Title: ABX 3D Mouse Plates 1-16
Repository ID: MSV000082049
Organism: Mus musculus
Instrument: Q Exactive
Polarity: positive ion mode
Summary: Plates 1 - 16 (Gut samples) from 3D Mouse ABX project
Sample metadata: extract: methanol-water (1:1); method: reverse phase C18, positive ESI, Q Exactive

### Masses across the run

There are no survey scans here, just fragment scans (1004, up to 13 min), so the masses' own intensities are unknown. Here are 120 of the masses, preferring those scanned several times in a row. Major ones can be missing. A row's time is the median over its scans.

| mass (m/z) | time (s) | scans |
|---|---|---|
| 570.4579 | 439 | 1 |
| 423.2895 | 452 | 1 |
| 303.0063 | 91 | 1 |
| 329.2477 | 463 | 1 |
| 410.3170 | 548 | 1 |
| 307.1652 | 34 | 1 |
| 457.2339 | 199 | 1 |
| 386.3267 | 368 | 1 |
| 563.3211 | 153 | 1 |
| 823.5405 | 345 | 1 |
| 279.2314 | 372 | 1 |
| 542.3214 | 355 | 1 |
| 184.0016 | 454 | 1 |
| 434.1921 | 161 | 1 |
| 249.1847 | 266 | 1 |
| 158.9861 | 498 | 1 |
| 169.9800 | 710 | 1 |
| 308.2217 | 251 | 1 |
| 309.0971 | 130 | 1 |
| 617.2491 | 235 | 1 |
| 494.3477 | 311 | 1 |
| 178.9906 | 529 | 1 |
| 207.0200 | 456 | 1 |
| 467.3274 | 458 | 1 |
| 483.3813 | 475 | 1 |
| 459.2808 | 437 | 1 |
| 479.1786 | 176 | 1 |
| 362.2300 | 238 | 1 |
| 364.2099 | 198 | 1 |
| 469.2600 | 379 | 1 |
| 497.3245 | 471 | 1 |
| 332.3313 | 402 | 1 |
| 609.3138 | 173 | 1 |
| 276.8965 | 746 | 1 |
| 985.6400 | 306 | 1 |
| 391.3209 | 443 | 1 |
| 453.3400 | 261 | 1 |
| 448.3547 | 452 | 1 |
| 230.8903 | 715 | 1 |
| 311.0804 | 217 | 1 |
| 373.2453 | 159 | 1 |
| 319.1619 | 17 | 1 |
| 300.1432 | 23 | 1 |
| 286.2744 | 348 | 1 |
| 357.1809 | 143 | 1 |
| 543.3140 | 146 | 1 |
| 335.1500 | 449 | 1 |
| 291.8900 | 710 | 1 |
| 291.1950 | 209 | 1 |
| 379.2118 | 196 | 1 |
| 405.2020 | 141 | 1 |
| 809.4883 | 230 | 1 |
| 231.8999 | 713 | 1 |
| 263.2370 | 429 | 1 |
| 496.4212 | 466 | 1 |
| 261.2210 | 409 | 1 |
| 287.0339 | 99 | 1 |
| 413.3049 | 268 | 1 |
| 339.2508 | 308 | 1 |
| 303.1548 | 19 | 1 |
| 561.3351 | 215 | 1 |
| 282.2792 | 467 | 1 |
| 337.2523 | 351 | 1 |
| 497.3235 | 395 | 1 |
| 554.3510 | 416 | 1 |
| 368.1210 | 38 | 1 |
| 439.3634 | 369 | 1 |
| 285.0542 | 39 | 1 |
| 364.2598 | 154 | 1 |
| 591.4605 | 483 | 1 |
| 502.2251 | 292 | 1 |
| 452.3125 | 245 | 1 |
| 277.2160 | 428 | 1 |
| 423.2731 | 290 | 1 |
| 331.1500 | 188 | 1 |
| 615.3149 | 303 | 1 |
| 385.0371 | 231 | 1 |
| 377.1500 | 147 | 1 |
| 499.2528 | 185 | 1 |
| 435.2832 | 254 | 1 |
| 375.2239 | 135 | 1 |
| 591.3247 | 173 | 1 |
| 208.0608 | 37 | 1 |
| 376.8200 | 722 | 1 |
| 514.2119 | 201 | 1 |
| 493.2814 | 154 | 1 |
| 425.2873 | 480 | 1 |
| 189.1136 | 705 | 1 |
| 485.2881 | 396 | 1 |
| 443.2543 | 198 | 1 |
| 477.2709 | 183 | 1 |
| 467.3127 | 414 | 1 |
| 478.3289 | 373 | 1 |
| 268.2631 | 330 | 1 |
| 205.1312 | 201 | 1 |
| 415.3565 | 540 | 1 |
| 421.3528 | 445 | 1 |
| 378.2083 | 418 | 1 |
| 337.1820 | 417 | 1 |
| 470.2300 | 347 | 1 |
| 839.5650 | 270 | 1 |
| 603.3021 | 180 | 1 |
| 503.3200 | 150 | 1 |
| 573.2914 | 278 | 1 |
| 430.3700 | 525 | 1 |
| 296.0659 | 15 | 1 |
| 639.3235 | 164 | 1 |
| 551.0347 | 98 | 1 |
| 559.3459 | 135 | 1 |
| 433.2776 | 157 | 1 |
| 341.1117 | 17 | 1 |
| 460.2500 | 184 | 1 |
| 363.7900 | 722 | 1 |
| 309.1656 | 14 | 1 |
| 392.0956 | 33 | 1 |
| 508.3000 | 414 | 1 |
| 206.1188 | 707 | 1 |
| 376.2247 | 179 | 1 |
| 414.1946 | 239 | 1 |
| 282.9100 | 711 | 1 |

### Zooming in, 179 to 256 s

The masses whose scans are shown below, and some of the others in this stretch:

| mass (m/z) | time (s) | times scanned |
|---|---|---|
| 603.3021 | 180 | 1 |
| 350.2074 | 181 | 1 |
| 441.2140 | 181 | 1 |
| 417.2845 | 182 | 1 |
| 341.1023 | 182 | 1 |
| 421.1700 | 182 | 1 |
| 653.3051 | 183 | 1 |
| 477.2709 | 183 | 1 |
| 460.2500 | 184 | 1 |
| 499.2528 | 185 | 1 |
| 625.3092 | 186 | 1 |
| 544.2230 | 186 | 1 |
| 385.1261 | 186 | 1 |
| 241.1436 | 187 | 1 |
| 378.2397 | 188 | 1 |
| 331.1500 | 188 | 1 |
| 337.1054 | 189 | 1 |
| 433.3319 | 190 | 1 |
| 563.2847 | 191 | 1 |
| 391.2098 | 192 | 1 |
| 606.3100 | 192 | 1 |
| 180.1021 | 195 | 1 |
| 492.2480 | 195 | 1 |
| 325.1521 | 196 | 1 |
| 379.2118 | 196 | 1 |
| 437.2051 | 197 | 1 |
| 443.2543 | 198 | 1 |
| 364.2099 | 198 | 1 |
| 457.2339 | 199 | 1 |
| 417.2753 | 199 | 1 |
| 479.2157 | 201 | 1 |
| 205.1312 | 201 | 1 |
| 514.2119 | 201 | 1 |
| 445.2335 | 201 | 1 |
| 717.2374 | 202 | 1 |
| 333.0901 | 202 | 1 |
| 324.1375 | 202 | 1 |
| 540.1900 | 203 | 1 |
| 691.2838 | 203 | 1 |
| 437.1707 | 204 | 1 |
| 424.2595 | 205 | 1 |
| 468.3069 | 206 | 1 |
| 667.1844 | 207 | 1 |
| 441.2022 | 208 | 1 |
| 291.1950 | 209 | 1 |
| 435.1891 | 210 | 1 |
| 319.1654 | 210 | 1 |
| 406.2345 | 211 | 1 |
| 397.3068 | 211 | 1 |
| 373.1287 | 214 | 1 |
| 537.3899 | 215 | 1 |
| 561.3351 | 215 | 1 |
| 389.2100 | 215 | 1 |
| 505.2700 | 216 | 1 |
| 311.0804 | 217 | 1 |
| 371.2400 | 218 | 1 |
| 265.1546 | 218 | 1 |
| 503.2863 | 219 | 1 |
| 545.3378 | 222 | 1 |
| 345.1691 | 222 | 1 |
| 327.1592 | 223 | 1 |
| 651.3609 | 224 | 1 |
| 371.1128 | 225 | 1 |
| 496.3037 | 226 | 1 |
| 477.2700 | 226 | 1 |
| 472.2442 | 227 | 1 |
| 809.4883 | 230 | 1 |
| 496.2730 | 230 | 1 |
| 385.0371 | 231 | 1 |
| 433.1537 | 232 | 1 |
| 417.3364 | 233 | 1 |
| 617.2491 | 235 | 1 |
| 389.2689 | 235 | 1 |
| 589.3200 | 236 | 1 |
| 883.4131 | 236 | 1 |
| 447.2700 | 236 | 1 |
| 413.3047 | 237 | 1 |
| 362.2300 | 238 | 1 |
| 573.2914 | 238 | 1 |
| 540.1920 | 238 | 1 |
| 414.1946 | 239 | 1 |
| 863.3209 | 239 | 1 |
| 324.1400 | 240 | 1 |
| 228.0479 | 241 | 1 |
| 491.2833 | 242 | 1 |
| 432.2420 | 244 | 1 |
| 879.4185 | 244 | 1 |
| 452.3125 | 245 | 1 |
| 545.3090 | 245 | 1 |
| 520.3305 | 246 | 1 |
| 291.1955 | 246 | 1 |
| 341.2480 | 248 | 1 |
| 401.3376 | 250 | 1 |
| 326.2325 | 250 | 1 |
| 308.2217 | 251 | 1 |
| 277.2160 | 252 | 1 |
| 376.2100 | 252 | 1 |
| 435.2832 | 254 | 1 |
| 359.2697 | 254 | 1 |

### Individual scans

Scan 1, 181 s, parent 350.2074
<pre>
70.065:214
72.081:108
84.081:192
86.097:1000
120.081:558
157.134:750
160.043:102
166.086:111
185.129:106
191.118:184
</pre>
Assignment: Likely formula C18H27N3O4 ([M+H]+, ion C18H28N3O4+). Likely class: Polypeptides.
Candidates for C18H27N3O4 [M+H]+, with the chance of each:
0.08 Ala-Ile-Phe, CCC(C)C(NC(=O)C(C)N)C(=O)NC(Cc1ccccc1)C(=O)O
0.05 Leu-Ala-Phe, CC(C)CC(N)C(=O)NC(C)C(=O)NC(Cc1ccccc1)C(=O)O
0.87 not listed
Annotated peaks:
m/z 70.065 C4H8N+
m/z 72.081 C4H10N+
m/z 84.081 C5H10N+
m/z 86.097 C5H12N+
m/z 120.081 C8H10N+
m/z 157.134 C8H17N2O+
m/z 166.086 C9H12NO2+
m/z 185.129 C9H17N2O2+
m/z 191.118 C11H15N2O+

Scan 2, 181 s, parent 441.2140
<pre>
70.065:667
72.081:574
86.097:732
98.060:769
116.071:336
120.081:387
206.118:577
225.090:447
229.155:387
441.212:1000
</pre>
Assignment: Likely formula C23H28N4O5 ([M+H]+, ion C23H29N4O5+).
Candidates for C23H28N4O5 [M+H]+, with the chance of each:
0.13 N=C(N)NCCCCNC(=O)C1c2cc(CCC(=O)O)ccc2OC1c1ccc(O)cc1 (in silico)
0.03 N=C(N)NCCCCNC(=O)C1C(c2ccc(O)cc2)C(C(=O)O)C1c1ccc(O)cc1 (in silico)
0.84 not listed
Annotated peaks:
m/z 70.065 C4H8N+
m/z 72.081 C4H10N+
m/z 86.097 C5H12N+
m/z 98.060 C5H8NO+
m/z 116.071 C5H10NO2+
m/z 120.081 C8H10N+
m/z 206.118 C12H16NO2+
m/z 229.155 C11H21N2O3+
m/z 441.212 C23H29N4O5+ precursor

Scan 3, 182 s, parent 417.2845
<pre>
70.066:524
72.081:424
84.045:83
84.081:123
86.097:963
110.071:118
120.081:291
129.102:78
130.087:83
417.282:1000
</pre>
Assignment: Fragments with one fitting formula: 130.087 C6H12NO2+, 120.081 C8H10N+, 110.071 C5H8N3+, 86.097 C5H12N+, 84.081 C5H10N+, 84.045 C4H6NO+, 72.081 C4H10N+, 70.066 C4H8N+.

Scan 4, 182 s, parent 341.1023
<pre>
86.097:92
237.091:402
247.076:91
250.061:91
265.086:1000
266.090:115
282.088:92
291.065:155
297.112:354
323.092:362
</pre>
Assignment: Likely formula C19H16O6 ([M+H]+, ion C19H17O6+).
Annotated peaks:
m/z 237.091 C16H13O2+
m/z 247.076 C17H11O2+
m/z 265.086 C17H13O3+
m/z 291.065 C18H11O4+
m/z 297.112 C18H17O4+
m/z 323.092 C19H15O5+

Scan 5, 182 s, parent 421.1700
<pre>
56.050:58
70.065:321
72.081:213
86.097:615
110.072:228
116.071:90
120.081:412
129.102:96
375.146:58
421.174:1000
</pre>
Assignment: Ranked ion formulas (unconfirmed): C23H25N4O2S+, score 0.13. Fragments with one fitting formula: 129.102 C6H13N2O+, 120.081 C8H10N+, 116.071 C5H10NO2+, 86.097 C5H12N+, 72.081 C4H10N+, 70.065 C4H8N+, 56.050 C3H6N+.

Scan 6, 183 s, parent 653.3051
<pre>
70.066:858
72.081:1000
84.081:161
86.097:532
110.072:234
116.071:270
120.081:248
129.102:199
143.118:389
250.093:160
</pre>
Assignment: Ion formula probably C28H45N8O8S+. Another ion of the same compound would help confirm this.
Annotated peaks:
m/z 70.066 C4H8N+
m/z 72.081 C4H10N+
m/z 84.081 C5H10N+
m/z 86.097 C5H12N+
m/z 110.072 C5H8N3+
m/z 116.071 C5H10NO2+
m/z 120.081 C8H10N+
m/z 129.102 C6H13N2O+
m/z 143.118 C7H15N2O+

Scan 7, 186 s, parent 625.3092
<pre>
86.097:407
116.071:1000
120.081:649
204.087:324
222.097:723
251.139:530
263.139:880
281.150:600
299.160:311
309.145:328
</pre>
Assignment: Likely formula C29H44N4O11 ([M+H]+, ion C29H45N4O11+).
Candidates for C29H44N4O11 [M+H]+, with the chance of each:
0.07 CCC(C)C(NC(=O)C(CO)NCC(=O)C(O)C(O)C(O)CO)C(=O)NC(Cc1ccccc1)C(=O)N1CCCC1C(=O)O (in silico)
0.05 CC(C)CC(NC(=O)C(CO)NCC(=O)C(O)C(O)C(O)CO)C(=O)NC(Cc1ccccc1)C(=O)N1CCCC1C(=O)O (in silico)
0.88 not listed
Annotated peaks:
m/z 86.097 C5H12N+
m/z 116.071 C5H10NO2+
m/z 120.081 C8H10N+
m/z 204.087 C8H14NO5+
m/z 222.097 C8H16NO6+
m/z 251.139 C13H19N2O3+
m/z 263.139 C14H19N2O3+
m/z 281.150 C14H21N2O4+
m/z 299.160 C14H23N2O5+
m/z 309.145 C15H21N2O5+

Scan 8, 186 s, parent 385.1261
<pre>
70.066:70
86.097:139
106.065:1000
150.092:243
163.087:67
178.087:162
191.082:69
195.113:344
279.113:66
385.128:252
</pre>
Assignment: Fragments with one fitting formula: 150.092 C9H12NO+, 106.065 C7H8N+, 86.097 C5H12N+, 70.066 C4H8N+.

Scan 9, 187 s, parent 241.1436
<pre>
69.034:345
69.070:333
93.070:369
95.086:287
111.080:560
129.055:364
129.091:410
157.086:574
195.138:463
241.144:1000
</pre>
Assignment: Likely formula C13H20O4 ([M+H]+, ion C13H21O4+).
Annotated peaks:
m/z 69.034 C4H5O+
m/z 69.070 C5H9+
m/z 93.070 C7H9+
m/z 95.086 C7H11+
m/z 111.080 C7H11O+
m/z 129.055 C6H9O3+
m/z 129.091 C7H13O2+
m/z 157.086 C8H13O3+
m/z 195.138 C12H19O2+
m/z 241.144 C13H21O4+ precursor

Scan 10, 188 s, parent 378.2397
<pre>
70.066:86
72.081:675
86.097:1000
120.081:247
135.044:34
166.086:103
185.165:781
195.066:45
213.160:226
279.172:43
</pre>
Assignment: Likely formula C20H31N3O4 ([M+H]+, ion C20H32N3O4+). Likely class: Polypeptides.
Candidates for C20H31N3O4 [M+H]+, with the chance of each:
0.19 Val-Leu-Phe, CC(C)CC(NC(=O)C(N)C(C)C)C(=O)NC(Cc1ccccc1)C(=O)O
0.08 Val-Ile-Phe, CCC(C)C(NC(=O)C(N)C(C)C)C(=O)NC(Cc1ccccc1)C(=O)O
0.73 not listed
Annotated peaks:
m/z 70.066 C4H8N+
m/z 72.081 C4H10N+
m/z 86.097 C5H12N+
m/z 120.081 C8H10N+
m/z 166.086 C9H12NO2+
m/z 185.165 C10H21N2O+
m/z 195.066 C10H11O4+
m/z 213.160 C11H21N2O2+
m/z 279.172 C15H23N2O3+

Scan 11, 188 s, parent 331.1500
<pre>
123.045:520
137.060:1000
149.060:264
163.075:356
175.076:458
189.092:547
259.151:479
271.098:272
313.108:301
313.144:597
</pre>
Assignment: Fragments with one fitting formula: 123.045 C7H7O2+.

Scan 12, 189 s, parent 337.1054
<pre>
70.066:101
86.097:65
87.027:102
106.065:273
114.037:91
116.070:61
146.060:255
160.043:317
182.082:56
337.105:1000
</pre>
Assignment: Ranked ion formulas (unconfirmed): C12H21N2O7S+, score 0.24. Fragments with one fitting formula: 116.070 C5H10NO2+, 106.065 C7H8N+, 86.097 C5H12N+, 70.066 C4H8N+.

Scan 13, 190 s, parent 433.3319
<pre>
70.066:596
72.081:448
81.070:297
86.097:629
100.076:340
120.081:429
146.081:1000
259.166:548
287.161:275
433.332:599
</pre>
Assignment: Fragments with one fitting formula: 146.081 C6H12NO3+, 120.081 C8H10N+, 100.076 C5H10NO+, 86.097 C5H12N+, 81.070 C6H9+, 72.081 C4H10N+, 70.066 C4H8N+.

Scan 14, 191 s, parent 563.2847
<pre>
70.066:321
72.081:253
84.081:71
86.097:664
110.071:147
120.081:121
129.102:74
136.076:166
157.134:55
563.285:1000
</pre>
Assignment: Fragments with one fitting formula: 157.134 C8H17N2O+, 136.076 C8H10NO+, 120.081 C8H10N+, 110.071 C5H8N3+, 86.097 C5H12N+, 84.081 C5H10N+, 72.081 C4H10N+, 70.066 C4H8N+.

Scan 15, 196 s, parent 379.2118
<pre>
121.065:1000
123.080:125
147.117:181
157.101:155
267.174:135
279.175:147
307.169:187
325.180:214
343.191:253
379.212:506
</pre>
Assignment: Likely formula C21H30O6 ([M+H]+, ion C21H31O6+).
Candidates for C21H30O6 [M+H]+, with the chance of each:
0.15 CC12CCC(=O)C=C1CCC1C2C(O)CC2(C)C1CCC2(O)C(=O)C(O)O
0.08 18-hydroxycortisol, CC12CCC(=O)C=C1CCC1C2C(O)CC2(CO)C1CCC2(O)C(=O)CO
0.05 CC12CCC(=O)C=C1CC(O)C1C2C(O)CC2(C)C1CCC2(O)C(=O)CO
0.05 CC12CCC(=O)C=C1CCC1C2C(O)CC23COC(O)(CO)C2(O)CCC13
0.04 CC12CCC(=O)C=C1CCC1C2C(O)CC2(C)C(O)(C(=O)CO)CCC12O
0.63 not listed
Annotated peaks:
m/z 121.065 C8H9O+
m/z 123.080 C8H11O+
m/z 147.117 C11H15+
m/z 157.101 C12H13+
m/z 267.174 C19H23O+
m/z 279.175 C20H23O+
m/z 307.169 C21H23O2+
m/z 325.180 C21H25O3+
m/z 343.191 C21H27O4+
m/z 379.212 C21H31O6+ precursor

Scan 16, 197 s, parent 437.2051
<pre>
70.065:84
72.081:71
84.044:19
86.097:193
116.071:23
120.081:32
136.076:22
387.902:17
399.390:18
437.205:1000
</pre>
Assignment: Likely formula C23H30N2O5 ([M+Na]+, ion C23H30N2NaO5+). Likely class: Phenols. Another ion of the same compound would help confirm this.
Annotated peaks:
m/z 70.065 C4H8N+
m/z 72.081 C4H10N+
m/z 84.044 C4H6NO+
m/z 86.097 C5H12N+
m/z 116.071 C5H10NO2+
m/z 120.081 C8H10N+
m/z 136.076 C8H10NO+
m/z 437.205 C23H30N2NaO5+ precursor

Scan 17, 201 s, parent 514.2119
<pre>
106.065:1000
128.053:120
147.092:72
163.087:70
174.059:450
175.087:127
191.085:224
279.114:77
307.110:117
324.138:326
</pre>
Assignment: Likely formula C25H31N5O5S ([M+H]+, ion C25H32N5O5S+).
Candidates for C25H31N5O5S [M+H]+, with the chance of each:
0.11 CC1(C)SC(CNC(=O)C(NC(=O)CNC(=O)C(N)c2ccccc2)c2ccccc2)NC1C(=O)O (in silico)
0.89 not listed
Annotated peaks:
m/z 106.065 C7H8N+
m/z 128.053 C6H10NS+
m/z 147.092 C9H11N2+
m/z 163.087 C9H11N2O+
m/z 174.059 C7H12NO2S+
m/z 175.087 C10H11N2O+
m/z 191.085 C7H15N2O2S+

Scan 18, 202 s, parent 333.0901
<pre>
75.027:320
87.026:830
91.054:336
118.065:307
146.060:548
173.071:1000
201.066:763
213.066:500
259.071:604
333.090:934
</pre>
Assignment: Ion formula probably C16H17N2O4S+.
Annotated peaks:
m/z 75.027 C3H7S+
m/z 87.026 C4H7S+
m/z 91.054 C7H7+
m/z 118.065 C8H8N+
m/z 146.060 C9H8NO+
m/z 173.071 C10H9N2O+
m/z 201.066 C11H9N2O2+
m/z 213.066 C12H9N2O2+
m/z 259.071 C13H11N2O4+
m/z 333.090 C16H17N2O4S+ precursor

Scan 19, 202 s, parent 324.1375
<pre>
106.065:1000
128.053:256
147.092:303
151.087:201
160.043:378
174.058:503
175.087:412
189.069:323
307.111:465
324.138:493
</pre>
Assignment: Composition C15H22N3O3S+; not identified further. Likely class: Carboxylic acids and derivatives.
Annotated peaks:
m/z 106.065 C7H8N+
m/z 128.053 C6H10NS+
m/z 147.092 C9H11N2+
m/z 151.087 C8H11N2O+
m/z 160.043 C6H10NO2S+
m/z 174.058 C7H12NO2S+
m/z 175.087 C10H11N2O+
m/z 189.069 C7H13N2O2S+
m/z 307.111 C15H19N2O3S+
m/z 324.138 C15H22N3O3S+ precursor

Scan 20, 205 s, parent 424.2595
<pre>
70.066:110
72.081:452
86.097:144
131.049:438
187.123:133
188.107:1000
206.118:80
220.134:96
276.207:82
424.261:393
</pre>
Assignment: Likely formula C25H33N3O3 ([M+H]+, ion C25H34N3O3+).
Annotated peaks:
m/z 70.066 C4H8N+
m/z 72.081 C4H10N+
m/z 86.097 C5H12N+
m/z 131.049 C9H7O+
m/z 187.123 C12H15N2+
m/z 188.107 C12H14NO+
m/z 206.118 C12H16NO2+
m/z 220.134 C13H18NO2+
m/z 276.207 C16H26N3O+
m/z 424.261 C25H34N3O3+ precursor

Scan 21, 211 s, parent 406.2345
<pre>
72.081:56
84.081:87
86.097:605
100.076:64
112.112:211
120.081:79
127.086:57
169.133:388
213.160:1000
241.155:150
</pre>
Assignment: Likely formula C21H31N3O5 ([M+H]+, ion C21H32N3O5+). This scan alone may not settle the call.
Annotated peaks:
m/z 72.081 C4H10N+
m/z 84.081 C5H10N+
m/z 86.097 C5H12N+
m/z 100.076 C5H10NO+
m/z 112.112 C7H14N+
m/z 120.081 C8H10N+
m/z 127.086 C6H11N2O+
m/z 169.133 C9H17N2O+
m/z 213.160 C11H21N2O2+
m/z 241.155 C12H21N2O3+

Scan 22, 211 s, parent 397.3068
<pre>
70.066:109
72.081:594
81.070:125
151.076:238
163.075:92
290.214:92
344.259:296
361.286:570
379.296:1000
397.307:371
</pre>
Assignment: Likely formula C22H40N2O4 ([M+H]+, ion C22H41N2O4+).
Annotated peaks:
m/z 70.066 C4H8N+
m/z 72.081 C4H10N+
m/z 81.070 C6H9+
m/z 151.076 C9H11O2+
m/z 163.075 C10H11O2+
m/z 344.259 C22H34NO2+
m/z 361.286 C22H37N2O2+
m/z 379.296 C22H39N2O3+
m/z 397.307 C22H41N2O4+ precursor

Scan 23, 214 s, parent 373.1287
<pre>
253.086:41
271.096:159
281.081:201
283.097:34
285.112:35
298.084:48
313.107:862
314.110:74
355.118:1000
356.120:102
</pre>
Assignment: Likely formula C20H20O7 ([M+H]+, ion C20H21O7+).
Annotated peaks:
m/z 253.086 C16H13O3+
m/z 271.096 C16H15O4+
m/z 281.081 C17H13O4+
m/z 313.107 C18H17O5+
m/z 355.118 C20H19O6+

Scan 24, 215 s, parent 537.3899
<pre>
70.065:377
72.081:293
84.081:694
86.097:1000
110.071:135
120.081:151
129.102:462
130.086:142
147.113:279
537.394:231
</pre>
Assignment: Composition C30H53N2O6+; not identified further.
Annotated peaks:
m/z 70.065 C4H8N+
m/z 72.081 C4H10N+
m/z 84.081 C5H10N+
m/z 86.097 C5H12N+
m/z 120.081 C8H10N+
m/z 129.102 C6H13N2O+
m/z 130.086 C6H12NO2+
m/z 147.113 C6H15N2O2+
m/z 537.394 C30H53N2O6+ precursor

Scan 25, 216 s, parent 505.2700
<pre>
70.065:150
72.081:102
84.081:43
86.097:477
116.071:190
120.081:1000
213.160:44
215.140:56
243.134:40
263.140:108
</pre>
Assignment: Ranked ion formulas (unconfirmed): C30H37N2O5+, score 0.56. The first would be C30H36N2O5 as [M+H]+. Under C30H37N2O5+: peaks explained: 263.140 C14H19N2O3+, 243.134 C11H19N2O4+, 215.140 C10H19N2O3+, 213.160 C11H21N2O2+, 120.081 C8H10N+, 116.071 C5H10NO2+, 86.097 C5H12N+, 84.081 C5H10N+, 72.081 C4H10N+, 70.065 C4H8N+.

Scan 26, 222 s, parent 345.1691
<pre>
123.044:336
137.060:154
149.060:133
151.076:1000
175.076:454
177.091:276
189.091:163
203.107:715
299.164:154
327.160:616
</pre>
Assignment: Composition C20H25O5+; not identified further.
Annotated peaks:
m/z 123.044 C7H7O2+
m/z 137.060 C8H9O2+
m/z 149.060 C9H9O2+
m/z 151.076 C9H11O2+
m/z 175.076 C11H11O2+
m/z 177.091 C11H13O2+
m/z 189.091 C12H13O2+
m/z 203.107 C13H15O2+
m/z 299.164 C19H23O3+
m/z 327.160 C20H23O4+

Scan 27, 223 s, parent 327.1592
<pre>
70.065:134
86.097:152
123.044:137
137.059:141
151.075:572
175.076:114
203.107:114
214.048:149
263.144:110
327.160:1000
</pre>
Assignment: Mass differences fit CH2O2 + H2O to 263.144. Fragments with one fitting formula: 86.097 C5H12N+, 70.065 C4H8N+.

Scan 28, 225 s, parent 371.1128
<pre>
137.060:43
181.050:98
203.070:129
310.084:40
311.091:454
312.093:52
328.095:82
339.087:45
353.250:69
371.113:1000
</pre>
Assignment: Composition C20H19O7+; not identified further.
Annotated peaks:
m/z 137.060 C8H9O2+
m/z 181.050 C9H9O4+
m/z 203.070 C12H11O3+
m/z 311.091 C18H15O5+
m/z 328.095 C18H16O6+•
m/z 339.087 C19H15O6+
m/z 371.113 C20H19O7+ precursor

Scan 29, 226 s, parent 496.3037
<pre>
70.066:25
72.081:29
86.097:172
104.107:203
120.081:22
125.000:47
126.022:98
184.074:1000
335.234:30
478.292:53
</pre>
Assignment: Lipid PC 15:0 (C23H46NO8P, [M+H]+); chains and positions are not fixed.
Annotated peaks:
m/z 86.097 C5H12N+
m/z 104.107 C5H14NO+
m/z 125.000 C2H6O4P+
m/z 184.074 C5H15NO4P+
m/z 478.292 C23H45NO7P+

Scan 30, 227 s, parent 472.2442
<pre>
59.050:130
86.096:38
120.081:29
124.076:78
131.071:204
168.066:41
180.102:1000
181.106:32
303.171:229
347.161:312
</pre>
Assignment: Composition C25H34N3O6+; not identified further. Another ion of the same compound would help confirm this.
Annotated peaks:
m/z 59.050 C3H7O+
m/z 124.076 C7H10NO+
m/z 131.071 C6H11O3+
m/z 168.066 C8H10NO3+
m/z 180.102 C10H14NO2+
m/z 303.171 C17H23N2O3+
m/z 347.161 C18H23N2O5+

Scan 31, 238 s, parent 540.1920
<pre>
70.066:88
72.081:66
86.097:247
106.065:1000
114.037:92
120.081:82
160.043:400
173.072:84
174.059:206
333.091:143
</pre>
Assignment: Ion formula probably C26H30N5O6S+.
Candidates for C26H29N5O6S [M+H]+, with the chance of each:
0.06 CC1(C)SC2C(NC(=O)C(NC(=O)CN=C(N)C(O)c3ccccc3)c3ccccc3)C(=O)N2C1C(=O)O
0.04 CC1(C)SC2C(NC(=O)C(NC(=O)C(N)c3ccccc3)c3ccccc3)C(=O)N2C1C(=O)NCC(=O)O (in silico)
0.90 not listed
Annotated peaks:
m/z 70.066 C4H8N+
m/z 72.081 C4H10N+
m/z 86.097 C5H12N+
m/z 106.065 C7H8N+
m/z 114.037 C5H8NS+
m/z 120.081 C8H10N+
m/z 160.043 C6H10NO2S+
m/z 173.072 C10H9N2O+
m/z 174.059 C7H12NO2S+

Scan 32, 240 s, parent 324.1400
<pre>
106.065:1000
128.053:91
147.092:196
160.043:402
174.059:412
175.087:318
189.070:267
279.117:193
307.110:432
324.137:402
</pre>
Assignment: Fragments with one fitting formula: 106.065 C7H8N+.

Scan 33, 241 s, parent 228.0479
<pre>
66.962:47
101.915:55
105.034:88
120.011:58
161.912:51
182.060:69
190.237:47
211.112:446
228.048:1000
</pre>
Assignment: Ion formula probably C13H10NOS+. This scan alone may not settle the call.

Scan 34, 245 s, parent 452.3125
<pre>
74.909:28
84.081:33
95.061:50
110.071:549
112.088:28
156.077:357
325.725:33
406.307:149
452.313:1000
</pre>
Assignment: Likely formula C24H41N3O5 ([M+H]+, ion C24H42N3O5+).
Candidates for C24H41N3O5 [M+H]+, with the chance of each:
0.12 O=C(O)CCCCCCCCCCCCCCCCC(=O)NC(Cc1cnc[nH]1)C(=O)O (in silico)
0.04 O=C(CCCCCCCC1OC1CCCCCCCCO)NC(Cc1cnc[nH]1)C(=O)O (in silico)
0.84 not listed
Annotated peaks:
m/z 84.081 C5H10N+
m/z 95.061 C5H7N2+
m/z 110.071 C5H8N3+
m/z 112.088 C5H10N3+
m/z 156.077 C6H10N3O2+
m/z 406.307 C23H40N3O3+
m/z 452.313 C24H42N3O5+ precursor

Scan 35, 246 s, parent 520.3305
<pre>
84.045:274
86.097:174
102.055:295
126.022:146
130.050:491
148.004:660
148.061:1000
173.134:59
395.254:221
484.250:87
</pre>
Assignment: Fragments with one fitting formula: 130.050 C5H8NO3+, 102.055 C4H8NO2+, 86.097 C5H12N+, 84.045 C4H6NO+.

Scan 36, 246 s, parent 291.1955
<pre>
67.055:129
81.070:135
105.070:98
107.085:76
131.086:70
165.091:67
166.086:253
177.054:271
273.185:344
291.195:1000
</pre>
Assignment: Composition C18H27O3+; not identified further. Likely class: Fatty Acyls.
Candidates for C18H26O3 [M+H]+, with the chance of each:
0.35 oxabolone, CC12CCC3C4CCC(=O)C(O)=C4CCC3C1CCC2O
0.65 not listed
Annotated peaks:
m/z 67.055 C5H7+
m/z 81.070 C6H9+
m/z 105.070 C8H9+
m/z 107.085 C8H11+
m/z 131.086 C10H11+
m/z 165.091 C10H13O2+
m/z 177.054 C10H9O3+
m/z 273.185 C18H25O2+
m/z 291.195 C18H27O3+ precursor

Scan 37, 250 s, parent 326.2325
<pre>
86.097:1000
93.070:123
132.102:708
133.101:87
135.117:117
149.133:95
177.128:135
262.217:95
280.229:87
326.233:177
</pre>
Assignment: Likely formula C18H31NO4 ([M+H]+, ion C18H32NO4+). Likely class: Carboxylic acids and derivatives.
Candidates for C18H31NO4 [M+H]+, with the chance of each:
0.21 N-<9,10-dihydrojasmonoyl>-(S)-isoleucine, CCCCCC1C(=O)CCC1CC(=O)NC(C(=O)O)C(C)CC
0.79 not listed
Annotated peaks:
m/z 86.097 C5H12N+
m/z 93.070 C7H9+
m/z 132.102 C6H14NO2+
m/z 133.101 C10H13+
m/z 135.117 C10H15+
m/z 149.133 C11H17+
m/z 177.128 C12H17O+
m/z 262.217 C17H28NO+
m/z 280.229 C17H30NO2+
m/z 326.233 C18H32NO4+ precursor

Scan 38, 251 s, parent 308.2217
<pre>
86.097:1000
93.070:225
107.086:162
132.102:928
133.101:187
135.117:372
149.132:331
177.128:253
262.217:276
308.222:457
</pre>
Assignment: Comes out with scan 37, and the two masses fit one molecule, C18H31NO4, as [M+H]+ there and [M+H-H2O]+ here. The ion is then C18H30NO3+.
Annotated peaks:
m/z 86.097 C5H12N+
m/z 93.070 C7H9+
m/z 107.086 C8H11+
m/z 132.102 C6H14NO2+
m/z 133.101 C10H13+
m/z 135.117 C10H15+
m/z 149.132 C11H17+
m/z 177.128 C12H17O+
m/z 262.217 C17H28NO+
m/z 308.222 C18H30NO3+ precursor

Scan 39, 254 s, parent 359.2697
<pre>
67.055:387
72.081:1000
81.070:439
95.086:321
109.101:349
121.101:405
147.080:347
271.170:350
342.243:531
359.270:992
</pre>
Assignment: Ion formula probably C22H35N2O2+.
Annotated peaks:
m/z 67.055 C5H7+
m/z 72.081 C4H10N+
m/z 81.070 C6H9+
m/z 95.086 C7H11+
m/z 109.101 C8H13+
m/z 121.101 C9H13+
m/z 147.080 C10H11O+
m/z 271.170 C18H23O2+
m/z 342.243 C22H32NO2+
m/z 359.270 C22H35N2O2+ precursor

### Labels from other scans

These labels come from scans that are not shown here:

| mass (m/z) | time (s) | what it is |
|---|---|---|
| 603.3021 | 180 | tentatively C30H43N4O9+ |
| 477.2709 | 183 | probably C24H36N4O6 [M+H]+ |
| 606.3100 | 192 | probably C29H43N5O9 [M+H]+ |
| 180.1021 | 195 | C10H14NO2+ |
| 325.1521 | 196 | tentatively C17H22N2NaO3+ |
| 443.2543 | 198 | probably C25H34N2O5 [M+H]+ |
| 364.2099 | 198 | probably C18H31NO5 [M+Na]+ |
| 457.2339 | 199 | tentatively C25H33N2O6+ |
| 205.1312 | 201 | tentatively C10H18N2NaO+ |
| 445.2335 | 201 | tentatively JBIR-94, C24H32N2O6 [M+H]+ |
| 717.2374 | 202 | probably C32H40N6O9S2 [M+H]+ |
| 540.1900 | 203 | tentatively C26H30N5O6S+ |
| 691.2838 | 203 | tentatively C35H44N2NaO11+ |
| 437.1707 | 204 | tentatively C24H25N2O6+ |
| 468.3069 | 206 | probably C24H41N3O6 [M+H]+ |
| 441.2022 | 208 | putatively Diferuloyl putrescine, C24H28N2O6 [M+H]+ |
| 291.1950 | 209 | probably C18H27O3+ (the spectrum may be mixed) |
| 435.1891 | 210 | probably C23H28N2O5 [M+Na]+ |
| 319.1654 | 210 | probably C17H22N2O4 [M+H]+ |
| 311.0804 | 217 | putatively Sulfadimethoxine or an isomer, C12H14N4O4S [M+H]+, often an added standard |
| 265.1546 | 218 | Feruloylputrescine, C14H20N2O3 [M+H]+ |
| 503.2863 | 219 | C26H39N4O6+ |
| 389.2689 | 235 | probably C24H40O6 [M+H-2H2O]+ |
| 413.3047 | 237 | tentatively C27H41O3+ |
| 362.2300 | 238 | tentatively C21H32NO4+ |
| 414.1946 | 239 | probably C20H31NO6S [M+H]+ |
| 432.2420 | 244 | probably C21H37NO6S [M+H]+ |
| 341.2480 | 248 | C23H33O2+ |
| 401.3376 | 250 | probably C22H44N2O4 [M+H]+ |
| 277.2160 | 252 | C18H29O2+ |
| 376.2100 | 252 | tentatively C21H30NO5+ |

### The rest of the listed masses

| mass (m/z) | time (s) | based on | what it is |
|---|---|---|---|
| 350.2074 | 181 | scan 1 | probably C18H27N3O4 [M+H]+ |
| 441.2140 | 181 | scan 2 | probably C23H28N4O5 [M+H]+ |
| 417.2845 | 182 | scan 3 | no label |
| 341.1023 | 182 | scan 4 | probably C19H16O6 [M+H]+ |
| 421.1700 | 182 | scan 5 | no label |
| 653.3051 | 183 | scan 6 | tentatively C28H45N8O8S+ |
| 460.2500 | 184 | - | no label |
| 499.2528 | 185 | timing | probably [M+Na]+ of the molecule that gives 477.2709 (C24H36N4O6) |
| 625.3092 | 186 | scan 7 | probably C29H44N4O11 [M+H]+ |
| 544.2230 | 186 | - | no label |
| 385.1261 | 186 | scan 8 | no label |
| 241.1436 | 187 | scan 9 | probably C13H20O4 [M+H]+ |
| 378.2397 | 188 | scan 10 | probably C20H31N3O4 [M+H]+ |
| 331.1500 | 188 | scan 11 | no label |
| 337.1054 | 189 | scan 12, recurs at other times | no label (perhaps background, or a peak's tail) |
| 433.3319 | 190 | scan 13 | no label |
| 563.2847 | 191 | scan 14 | no label |
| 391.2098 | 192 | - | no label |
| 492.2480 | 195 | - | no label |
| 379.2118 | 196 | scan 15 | probably C21H30O6 [M+H]+ |
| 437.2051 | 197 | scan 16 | probably C23H30N2O5 [M+Na]+ |
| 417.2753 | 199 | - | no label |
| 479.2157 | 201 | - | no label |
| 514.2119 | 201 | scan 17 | probably C25H31N5O5S [M+H]+ |
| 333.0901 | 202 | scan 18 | tentatively C16H17N2O4S+ |
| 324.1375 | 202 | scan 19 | C15H22N3O3S+ |
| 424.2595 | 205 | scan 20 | probably C25H33N3O3 [M+H]+ |
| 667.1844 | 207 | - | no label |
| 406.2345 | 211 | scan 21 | probably C21H31N3O5 [M+H]+ |
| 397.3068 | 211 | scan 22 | probably C22H40N2O4 [M+H]+ |
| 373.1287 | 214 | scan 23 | probably C20H20O7 [M+H]+ |
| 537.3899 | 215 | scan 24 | C30H53N2O6+ |
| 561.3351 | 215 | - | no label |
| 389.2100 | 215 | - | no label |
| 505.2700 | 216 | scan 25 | no label |
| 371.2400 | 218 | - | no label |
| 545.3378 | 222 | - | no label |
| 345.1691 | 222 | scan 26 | C20H25O5+ |
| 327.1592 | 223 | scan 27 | no label |
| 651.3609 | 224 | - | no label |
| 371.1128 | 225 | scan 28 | C20H19O7+ |
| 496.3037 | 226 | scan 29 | PC 15:0, C23H46NO8P [M+H]+ |
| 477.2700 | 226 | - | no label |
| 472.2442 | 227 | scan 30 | probably C25H34N3O6+ |
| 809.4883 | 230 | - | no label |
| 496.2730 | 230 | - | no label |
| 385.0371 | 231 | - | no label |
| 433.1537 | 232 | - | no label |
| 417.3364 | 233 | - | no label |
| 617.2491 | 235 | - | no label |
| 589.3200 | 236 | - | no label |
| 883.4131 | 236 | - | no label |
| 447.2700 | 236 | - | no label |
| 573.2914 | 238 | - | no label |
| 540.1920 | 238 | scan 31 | tentatively C26H30N5O6S+ |
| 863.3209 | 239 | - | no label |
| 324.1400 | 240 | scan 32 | no label |
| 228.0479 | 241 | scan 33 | tentatively C13H10NOS+ |
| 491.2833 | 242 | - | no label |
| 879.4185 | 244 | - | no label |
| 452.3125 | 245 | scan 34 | probably C24H41N3O5 [M+H]+ |
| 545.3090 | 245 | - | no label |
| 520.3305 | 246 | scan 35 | no label |
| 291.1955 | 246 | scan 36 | C18H27O3+ |
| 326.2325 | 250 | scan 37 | probably C18H31NO4 [M+H]+ |
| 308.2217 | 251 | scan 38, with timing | probably [M+H-H2O]+ of the molecule that gives 326.2325 (C18H31NO4) |
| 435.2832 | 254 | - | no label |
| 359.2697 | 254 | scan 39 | tentatively C22H35N2O2+ |

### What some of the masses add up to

- At 183 s, 2 masses probably come from one molecule, C24H36N4O6: 477.2709 [M+H]+ and 499.2528 [M+Na]+.
- At 250 s, 2 masses probably come from one molecule, C18H31NO4: 326.2325 [M+H]+ and 308.2217 [M+H-H2O]+.